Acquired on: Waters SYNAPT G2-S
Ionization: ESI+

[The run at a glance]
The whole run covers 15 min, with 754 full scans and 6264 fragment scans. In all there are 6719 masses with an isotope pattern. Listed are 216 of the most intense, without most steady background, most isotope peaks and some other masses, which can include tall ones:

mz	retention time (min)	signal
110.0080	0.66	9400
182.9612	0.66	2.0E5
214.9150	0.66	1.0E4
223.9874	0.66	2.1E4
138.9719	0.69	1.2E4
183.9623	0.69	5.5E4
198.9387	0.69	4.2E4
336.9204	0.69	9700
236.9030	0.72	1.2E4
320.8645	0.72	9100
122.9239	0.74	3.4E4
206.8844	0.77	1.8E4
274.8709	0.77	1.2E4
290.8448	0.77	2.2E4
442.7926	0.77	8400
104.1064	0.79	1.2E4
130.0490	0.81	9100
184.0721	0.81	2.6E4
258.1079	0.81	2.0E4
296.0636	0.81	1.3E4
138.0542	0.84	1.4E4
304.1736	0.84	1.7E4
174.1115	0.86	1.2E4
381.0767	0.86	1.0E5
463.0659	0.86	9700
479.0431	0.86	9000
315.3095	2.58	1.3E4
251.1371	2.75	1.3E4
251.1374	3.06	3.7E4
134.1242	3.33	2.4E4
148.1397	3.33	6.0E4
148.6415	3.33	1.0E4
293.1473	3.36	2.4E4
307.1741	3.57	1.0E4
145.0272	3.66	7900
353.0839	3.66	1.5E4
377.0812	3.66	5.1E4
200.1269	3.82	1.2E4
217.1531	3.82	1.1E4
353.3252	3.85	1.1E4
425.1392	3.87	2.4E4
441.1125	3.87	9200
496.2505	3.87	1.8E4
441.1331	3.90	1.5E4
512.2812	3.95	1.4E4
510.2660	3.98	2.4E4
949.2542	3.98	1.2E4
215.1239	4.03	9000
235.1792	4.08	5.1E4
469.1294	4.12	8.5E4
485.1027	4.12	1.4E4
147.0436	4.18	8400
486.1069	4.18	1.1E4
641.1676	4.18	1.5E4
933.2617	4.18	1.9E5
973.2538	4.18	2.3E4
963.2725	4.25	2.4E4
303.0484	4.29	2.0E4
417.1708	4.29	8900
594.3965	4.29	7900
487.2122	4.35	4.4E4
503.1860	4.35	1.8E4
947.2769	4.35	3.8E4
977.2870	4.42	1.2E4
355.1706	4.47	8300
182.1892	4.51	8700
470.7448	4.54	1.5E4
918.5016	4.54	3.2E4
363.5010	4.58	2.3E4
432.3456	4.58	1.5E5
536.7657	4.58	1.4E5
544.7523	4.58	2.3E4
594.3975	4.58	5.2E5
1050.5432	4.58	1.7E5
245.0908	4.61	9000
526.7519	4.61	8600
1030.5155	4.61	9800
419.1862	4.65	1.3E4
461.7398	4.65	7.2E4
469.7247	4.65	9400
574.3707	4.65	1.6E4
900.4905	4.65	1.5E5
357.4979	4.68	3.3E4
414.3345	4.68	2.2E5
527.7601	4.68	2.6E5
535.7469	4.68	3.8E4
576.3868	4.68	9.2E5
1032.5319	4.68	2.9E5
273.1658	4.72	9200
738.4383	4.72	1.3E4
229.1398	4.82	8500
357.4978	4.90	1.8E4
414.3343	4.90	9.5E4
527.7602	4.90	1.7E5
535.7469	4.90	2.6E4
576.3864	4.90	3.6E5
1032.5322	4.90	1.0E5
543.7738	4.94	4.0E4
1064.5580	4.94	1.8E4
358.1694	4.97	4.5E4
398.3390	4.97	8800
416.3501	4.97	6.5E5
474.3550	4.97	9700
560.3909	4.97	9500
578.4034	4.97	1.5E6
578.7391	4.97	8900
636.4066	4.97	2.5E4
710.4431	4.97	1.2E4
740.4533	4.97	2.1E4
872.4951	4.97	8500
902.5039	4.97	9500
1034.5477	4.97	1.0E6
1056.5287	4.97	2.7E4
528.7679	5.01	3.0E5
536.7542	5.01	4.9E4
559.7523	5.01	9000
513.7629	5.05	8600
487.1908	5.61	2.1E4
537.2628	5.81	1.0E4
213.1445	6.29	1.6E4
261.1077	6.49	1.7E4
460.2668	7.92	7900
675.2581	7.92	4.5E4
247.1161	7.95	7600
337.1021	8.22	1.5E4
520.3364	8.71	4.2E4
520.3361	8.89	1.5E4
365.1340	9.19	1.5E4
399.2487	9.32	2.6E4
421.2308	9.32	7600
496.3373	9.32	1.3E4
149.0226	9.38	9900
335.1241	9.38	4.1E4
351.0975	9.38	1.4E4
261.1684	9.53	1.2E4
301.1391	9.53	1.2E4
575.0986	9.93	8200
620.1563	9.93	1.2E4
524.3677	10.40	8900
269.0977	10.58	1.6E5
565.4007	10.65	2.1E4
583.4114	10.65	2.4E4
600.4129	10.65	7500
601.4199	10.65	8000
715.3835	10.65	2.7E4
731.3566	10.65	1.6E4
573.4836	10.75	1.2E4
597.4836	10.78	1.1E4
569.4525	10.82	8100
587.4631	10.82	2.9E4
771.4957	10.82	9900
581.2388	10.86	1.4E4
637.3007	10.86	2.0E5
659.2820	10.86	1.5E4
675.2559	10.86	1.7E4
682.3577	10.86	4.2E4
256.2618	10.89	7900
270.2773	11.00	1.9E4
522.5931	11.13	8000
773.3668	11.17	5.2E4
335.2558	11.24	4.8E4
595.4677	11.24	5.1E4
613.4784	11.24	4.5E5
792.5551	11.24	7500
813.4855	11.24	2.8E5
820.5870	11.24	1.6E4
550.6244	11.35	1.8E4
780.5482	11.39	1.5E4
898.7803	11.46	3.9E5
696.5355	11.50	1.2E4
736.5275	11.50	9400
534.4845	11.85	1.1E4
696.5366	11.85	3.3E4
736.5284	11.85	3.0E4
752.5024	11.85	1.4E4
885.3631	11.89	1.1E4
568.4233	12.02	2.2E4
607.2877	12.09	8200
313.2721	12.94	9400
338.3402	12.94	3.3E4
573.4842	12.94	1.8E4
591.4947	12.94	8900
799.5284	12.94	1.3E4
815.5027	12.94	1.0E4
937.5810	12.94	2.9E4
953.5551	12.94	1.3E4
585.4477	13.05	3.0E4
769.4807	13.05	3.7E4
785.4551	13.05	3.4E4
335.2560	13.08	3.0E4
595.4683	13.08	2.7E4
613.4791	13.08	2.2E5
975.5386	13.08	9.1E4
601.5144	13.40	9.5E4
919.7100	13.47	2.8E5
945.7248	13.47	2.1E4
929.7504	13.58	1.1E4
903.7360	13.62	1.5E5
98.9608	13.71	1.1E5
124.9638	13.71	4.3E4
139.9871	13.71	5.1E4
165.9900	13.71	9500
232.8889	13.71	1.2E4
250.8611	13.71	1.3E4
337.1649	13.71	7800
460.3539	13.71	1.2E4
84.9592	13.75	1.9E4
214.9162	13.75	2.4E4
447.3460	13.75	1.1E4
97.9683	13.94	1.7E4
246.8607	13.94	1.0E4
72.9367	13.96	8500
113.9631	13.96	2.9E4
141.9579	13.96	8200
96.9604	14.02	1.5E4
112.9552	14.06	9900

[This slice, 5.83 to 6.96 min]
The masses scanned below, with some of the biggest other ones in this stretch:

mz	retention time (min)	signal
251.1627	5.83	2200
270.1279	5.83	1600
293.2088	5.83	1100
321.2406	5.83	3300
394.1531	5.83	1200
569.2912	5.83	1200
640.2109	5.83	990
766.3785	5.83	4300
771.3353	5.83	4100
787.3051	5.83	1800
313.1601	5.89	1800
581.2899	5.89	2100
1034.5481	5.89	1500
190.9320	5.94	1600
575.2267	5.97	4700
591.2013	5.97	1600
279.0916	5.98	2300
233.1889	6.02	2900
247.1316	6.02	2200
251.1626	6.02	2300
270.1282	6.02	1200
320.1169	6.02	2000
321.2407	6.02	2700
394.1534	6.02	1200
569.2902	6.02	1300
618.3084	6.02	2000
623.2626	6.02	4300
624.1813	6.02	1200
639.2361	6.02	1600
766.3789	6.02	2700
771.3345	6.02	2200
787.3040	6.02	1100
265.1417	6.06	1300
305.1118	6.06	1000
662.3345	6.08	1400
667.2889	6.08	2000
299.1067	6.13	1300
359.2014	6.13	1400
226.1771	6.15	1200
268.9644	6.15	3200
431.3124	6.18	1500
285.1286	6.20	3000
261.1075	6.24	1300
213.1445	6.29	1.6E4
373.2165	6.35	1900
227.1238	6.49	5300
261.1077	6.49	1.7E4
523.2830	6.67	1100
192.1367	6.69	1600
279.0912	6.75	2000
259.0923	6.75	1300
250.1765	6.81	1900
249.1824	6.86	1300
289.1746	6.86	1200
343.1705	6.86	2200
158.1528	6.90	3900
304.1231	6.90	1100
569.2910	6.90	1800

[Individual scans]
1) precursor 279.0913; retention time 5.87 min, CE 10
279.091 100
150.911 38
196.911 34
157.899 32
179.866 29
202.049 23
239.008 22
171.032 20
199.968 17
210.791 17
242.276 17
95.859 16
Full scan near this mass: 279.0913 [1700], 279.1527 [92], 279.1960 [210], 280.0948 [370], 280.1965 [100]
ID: The ion is C18H16OP+. A better scan would help confirm this. Some main peaks are unassigned, so the spectrum may be mixed.

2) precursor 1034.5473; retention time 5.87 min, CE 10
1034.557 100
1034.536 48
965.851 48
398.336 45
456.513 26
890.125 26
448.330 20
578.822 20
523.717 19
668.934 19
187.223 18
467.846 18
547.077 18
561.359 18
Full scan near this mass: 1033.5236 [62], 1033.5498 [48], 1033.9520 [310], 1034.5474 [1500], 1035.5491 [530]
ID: Tentative composition C50H84NO21+. Some main peaks are unassigned, so the spectrum may be mixed.

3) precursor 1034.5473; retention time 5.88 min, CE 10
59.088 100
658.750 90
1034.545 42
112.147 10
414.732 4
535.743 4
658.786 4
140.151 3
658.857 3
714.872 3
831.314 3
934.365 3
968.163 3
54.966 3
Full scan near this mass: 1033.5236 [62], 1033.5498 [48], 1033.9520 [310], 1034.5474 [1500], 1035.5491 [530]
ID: Tentative composition C50H84NO21+. Some main peaks are unassigned, so the spectrum may be mixed.

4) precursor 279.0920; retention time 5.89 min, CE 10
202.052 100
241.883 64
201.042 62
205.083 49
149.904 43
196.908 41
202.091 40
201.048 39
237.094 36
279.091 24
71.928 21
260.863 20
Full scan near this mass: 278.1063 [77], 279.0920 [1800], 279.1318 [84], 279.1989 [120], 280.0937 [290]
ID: Tentatively Triphenylphosphine oxide, O=P(c1ccccc1)(c1ccccc1)c1ccccc1 (C18H15OP, [M+H]+). Some main peaks are unassigned, so the spectrum may be mixed.

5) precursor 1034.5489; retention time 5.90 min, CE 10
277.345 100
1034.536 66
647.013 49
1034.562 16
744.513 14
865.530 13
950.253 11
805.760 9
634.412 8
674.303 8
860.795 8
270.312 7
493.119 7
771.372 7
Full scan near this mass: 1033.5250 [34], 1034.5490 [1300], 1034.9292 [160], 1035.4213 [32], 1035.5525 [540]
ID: Tentative composition C50H84NO21+. Some main peaks are unassigned, so the spectrum may be mixed.

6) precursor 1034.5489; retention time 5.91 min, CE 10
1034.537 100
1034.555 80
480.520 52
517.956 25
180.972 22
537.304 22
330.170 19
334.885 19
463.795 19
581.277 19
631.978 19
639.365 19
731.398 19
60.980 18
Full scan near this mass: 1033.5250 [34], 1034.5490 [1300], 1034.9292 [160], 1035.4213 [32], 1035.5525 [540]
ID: Tentative composition C50H84NO21+.

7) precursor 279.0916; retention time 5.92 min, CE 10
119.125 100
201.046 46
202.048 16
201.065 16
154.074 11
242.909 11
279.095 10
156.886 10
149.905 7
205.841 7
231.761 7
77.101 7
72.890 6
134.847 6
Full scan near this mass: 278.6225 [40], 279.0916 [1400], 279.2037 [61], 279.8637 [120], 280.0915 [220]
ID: Tentative composition C18H16OP+. Some main peaks are unassigned, so the spectrum may be mixed.

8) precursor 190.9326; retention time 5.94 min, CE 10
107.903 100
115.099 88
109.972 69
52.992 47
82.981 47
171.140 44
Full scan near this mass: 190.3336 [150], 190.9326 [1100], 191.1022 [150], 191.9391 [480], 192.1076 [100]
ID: Likely inorganic or metal-containing ion. A better scan would help confirm this.

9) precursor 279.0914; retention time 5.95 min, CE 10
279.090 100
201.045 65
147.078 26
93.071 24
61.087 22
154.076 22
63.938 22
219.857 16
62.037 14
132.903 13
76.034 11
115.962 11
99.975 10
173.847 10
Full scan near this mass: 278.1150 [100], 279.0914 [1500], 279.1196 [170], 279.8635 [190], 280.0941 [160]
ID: Tentatively Triphenylphosphine oxide, O=P(c1ccccc1)(c1ccccc1)c1ccccc1 (C18H15OP, [M+H]+). Some main peaks are unassigned, so the spectrum may be mixed.

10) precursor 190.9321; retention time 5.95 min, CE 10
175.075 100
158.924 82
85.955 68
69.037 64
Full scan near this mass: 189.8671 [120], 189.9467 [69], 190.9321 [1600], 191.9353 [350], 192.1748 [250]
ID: Likely inorganic or metal-containing ion. A better scan would help confirm this.

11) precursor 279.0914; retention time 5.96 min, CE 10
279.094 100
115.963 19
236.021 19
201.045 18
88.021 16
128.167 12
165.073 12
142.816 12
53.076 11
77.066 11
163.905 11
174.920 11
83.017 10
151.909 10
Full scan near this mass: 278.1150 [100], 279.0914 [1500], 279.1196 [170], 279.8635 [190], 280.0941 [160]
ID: The ion is C18H16OP+. A better scan would help confirm this. Some main peaks are unassigned, so the spectrum may be mixed.

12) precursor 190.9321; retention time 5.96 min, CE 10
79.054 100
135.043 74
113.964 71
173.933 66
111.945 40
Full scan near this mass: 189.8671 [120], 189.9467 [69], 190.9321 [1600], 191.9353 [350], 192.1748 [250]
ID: Likely inorganic or metal-containing ion. A better scan would help confirm this.

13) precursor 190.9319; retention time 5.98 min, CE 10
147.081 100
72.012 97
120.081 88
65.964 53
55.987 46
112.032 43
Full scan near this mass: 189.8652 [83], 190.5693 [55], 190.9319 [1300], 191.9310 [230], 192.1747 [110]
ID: Likely inorganic or metal-containing ion. A better scan would help confirm this.

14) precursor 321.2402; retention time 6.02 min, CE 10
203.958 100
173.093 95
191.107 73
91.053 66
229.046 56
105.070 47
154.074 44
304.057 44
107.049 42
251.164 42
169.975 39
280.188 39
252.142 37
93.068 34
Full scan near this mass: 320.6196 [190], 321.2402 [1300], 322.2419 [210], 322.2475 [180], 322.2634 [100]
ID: The ion is C20H33O3+. Some main peaks are unassigned, so the spectrum may be mixed.

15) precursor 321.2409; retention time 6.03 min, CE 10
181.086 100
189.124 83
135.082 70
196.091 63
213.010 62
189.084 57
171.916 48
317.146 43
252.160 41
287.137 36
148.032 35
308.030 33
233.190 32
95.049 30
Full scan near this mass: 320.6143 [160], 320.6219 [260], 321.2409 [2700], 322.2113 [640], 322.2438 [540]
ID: Tentative composition C20H33O3+. A better scan would help confirm this. Some main peaks are unassigned, so the spectrum may be mixed.

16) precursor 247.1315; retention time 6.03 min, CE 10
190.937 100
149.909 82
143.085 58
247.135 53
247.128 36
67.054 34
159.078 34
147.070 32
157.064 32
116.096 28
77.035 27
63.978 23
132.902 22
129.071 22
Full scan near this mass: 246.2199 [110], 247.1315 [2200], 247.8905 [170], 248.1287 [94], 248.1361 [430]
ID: Tentative composition C15H19O3+. Some main peaks are unassigned, so the spectrum may be mixed.

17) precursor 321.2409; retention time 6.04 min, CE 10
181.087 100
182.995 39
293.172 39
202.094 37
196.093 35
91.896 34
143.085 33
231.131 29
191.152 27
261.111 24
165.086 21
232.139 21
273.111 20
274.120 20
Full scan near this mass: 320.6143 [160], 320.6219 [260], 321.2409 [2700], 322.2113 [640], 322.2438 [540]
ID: Tentative composition C20H33O3+. A better scan would help confirm this. Some main peaks are unassigned, so the spectrum may be mixed.

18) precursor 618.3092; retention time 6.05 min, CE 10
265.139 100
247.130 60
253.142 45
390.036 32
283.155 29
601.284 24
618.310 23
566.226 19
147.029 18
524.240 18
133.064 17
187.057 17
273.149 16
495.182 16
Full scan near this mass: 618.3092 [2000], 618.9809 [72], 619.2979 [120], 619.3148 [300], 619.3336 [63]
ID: Mass differences fit NH3 to 601.284. Candidate ion formulas, none certain: C33H45N3NaO7+, score 0.11.

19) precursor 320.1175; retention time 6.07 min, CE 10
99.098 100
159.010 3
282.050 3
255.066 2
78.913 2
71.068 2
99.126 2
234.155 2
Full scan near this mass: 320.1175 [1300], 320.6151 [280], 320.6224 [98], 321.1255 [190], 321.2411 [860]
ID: Tentative composition C20H19NOP+. Another ion of the same compound would help confirm this. Some main peaks are unassigned, so the spectrum may be mixed.

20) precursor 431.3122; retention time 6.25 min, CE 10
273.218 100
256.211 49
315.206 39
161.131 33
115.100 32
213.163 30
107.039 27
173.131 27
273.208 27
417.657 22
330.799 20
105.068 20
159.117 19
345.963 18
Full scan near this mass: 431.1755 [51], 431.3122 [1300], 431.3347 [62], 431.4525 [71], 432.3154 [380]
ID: Tentative composition C27H43O4+. The call may need more than this one scan. Some main peaks are unassigned, so the spectrum may be mixed.

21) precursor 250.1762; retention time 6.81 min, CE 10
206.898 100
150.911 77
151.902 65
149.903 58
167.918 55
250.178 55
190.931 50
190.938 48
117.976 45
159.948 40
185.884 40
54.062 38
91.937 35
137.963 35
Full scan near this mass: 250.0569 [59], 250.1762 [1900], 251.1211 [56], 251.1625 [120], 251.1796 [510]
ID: Tentative composition C13H25NNaO2+. Another ion of the same compound would help confirm this. Some main peaks are unassigned, so the spectrum may be mixed.

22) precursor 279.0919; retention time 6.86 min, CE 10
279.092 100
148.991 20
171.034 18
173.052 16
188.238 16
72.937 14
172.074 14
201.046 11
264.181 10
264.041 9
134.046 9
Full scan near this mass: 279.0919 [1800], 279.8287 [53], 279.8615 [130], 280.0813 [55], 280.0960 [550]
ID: Tentative composition C18H16OP+.

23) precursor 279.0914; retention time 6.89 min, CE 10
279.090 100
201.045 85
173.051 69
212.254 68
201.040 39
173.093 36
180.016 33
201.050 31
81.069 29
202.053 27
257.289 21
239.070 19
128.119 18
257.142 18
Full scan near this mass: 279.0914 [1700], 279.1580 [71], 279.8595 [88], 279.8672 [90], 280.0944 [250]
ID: Tentatively Triphenylphosphine oxide, O=P(c1ccccc1)(c1ccccc1)c1ccccc1 (C18H15OP, [M+H]+).

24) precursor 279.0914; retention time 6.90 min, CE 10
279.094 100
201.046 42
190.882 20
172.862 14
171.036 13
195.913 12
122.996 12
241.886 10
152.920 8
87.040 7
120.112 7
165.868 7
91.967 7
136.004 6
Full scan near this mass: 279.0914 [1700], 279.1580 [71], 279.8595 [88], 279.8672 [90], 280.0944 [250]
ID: Likely Triphenylphosphine oxide, O=P(c1ccccc1)(c1ccccc1)c1ccccc1 (C18H15OP, [M+H]+).

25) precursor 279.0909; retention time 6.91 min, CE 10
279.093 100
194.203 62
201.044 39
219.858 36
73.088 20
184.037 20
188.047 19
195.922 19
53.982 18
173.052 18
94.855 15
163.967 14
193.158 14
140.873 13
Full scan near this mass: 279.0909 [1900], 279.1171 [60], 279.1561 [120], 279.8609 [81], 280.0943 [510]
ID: Tentative composition C18H16OP+. Some main peaks are unassigned, so the spectrum may be mixed.

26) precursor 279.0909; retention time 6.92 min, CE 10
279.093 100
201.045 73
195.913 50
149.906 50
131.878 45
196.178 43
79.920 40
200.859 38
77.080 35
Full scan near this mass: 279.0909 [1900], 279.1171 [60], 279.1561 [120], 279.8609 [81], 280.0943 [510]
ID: Tentatively Triphenylphosphine oxide, O=P(c1ccccc1)(c1ccccc1)c1ccccc1 (C18H15OP, [M+H]+). Some main peaks are unassigned, so the spectrum may be mixed.

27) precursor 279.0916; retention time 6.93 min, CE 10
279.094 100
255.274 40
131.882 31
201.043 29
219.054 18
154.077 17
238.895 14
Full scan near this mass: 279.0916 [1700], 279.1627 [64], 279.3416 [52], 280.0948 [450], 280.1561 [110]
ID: Tentative composition C18H16OP+.

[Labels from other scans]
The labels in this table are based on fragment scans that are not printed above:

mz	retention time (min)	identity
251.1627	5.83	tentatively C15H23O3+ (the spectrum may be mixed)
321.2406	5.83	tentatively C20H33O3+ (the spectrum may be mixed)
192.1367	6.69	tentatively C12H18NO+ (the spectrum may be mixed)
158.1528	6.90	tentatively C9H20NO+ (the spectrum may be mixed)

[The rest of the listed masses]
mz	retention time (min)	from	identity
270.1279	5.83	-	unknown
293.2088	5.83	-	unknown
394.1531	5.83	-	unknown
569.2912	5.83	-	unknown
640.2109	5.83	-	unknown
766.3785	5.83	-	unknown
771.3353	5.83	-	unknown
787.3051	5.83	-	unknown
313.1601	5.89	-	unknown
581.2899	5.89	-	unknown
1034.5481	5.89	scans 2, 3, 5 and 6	tentatively C50H84NO21+ (the spectrum may be mixed)
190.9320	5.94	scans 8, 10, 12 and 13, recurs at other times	probably an inorganic or metal-containing ion (perhaps background, or a peak's tail)
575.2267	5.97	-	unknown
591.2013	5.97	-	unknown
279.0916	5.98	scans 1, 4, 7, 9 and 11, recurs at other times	tentatively Triphenylphosphine oxide, C18H15OP [M+H]+ (the spectrum may be mixed), usually a lab contaminant (perhaps background, or a peak's tail)
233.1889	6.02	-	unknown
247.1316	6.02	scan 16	tentatively C15H19O3+ (the spectrum may be mixed)
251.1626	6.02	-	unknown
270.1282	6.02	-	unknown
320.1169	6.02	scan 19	tentatively C20H19NOP+ (the spectrum may be mixed)
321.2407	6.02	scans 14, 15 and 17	probably C20H33O3+ (the spectrum may be mixed)
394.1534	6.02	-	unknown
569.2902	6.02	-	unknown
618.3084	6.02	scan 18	unknown
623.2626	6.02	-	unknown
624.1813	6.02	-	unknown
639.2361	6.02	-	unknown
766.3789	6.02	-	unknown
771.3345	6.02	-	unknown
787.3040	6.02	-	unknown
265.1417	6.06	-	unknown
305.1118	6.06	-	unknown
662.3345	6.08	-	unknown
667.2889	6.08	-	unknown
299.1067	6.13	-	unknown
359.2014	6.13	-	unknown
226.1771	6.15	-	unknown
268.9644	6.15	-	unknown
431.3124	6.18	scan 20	tentatively C27H43O4+ (the spectrum may be mixed)
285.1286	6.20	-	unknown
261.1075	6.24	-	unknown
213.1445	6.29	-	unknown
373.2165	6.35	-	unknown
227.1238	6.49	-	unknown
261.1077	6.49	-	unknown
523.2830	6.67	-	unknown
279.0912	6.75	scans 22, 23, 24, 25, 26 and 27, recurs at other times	likely Triphenylphosphine oxide, C18H15OP [M+H]+, usually a lab contaminant (perhaps background, or a peak's tail)
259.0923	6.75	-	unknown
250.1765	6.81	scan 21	tentatively C13H25NNaO2+ (the spectrum may be mixed)
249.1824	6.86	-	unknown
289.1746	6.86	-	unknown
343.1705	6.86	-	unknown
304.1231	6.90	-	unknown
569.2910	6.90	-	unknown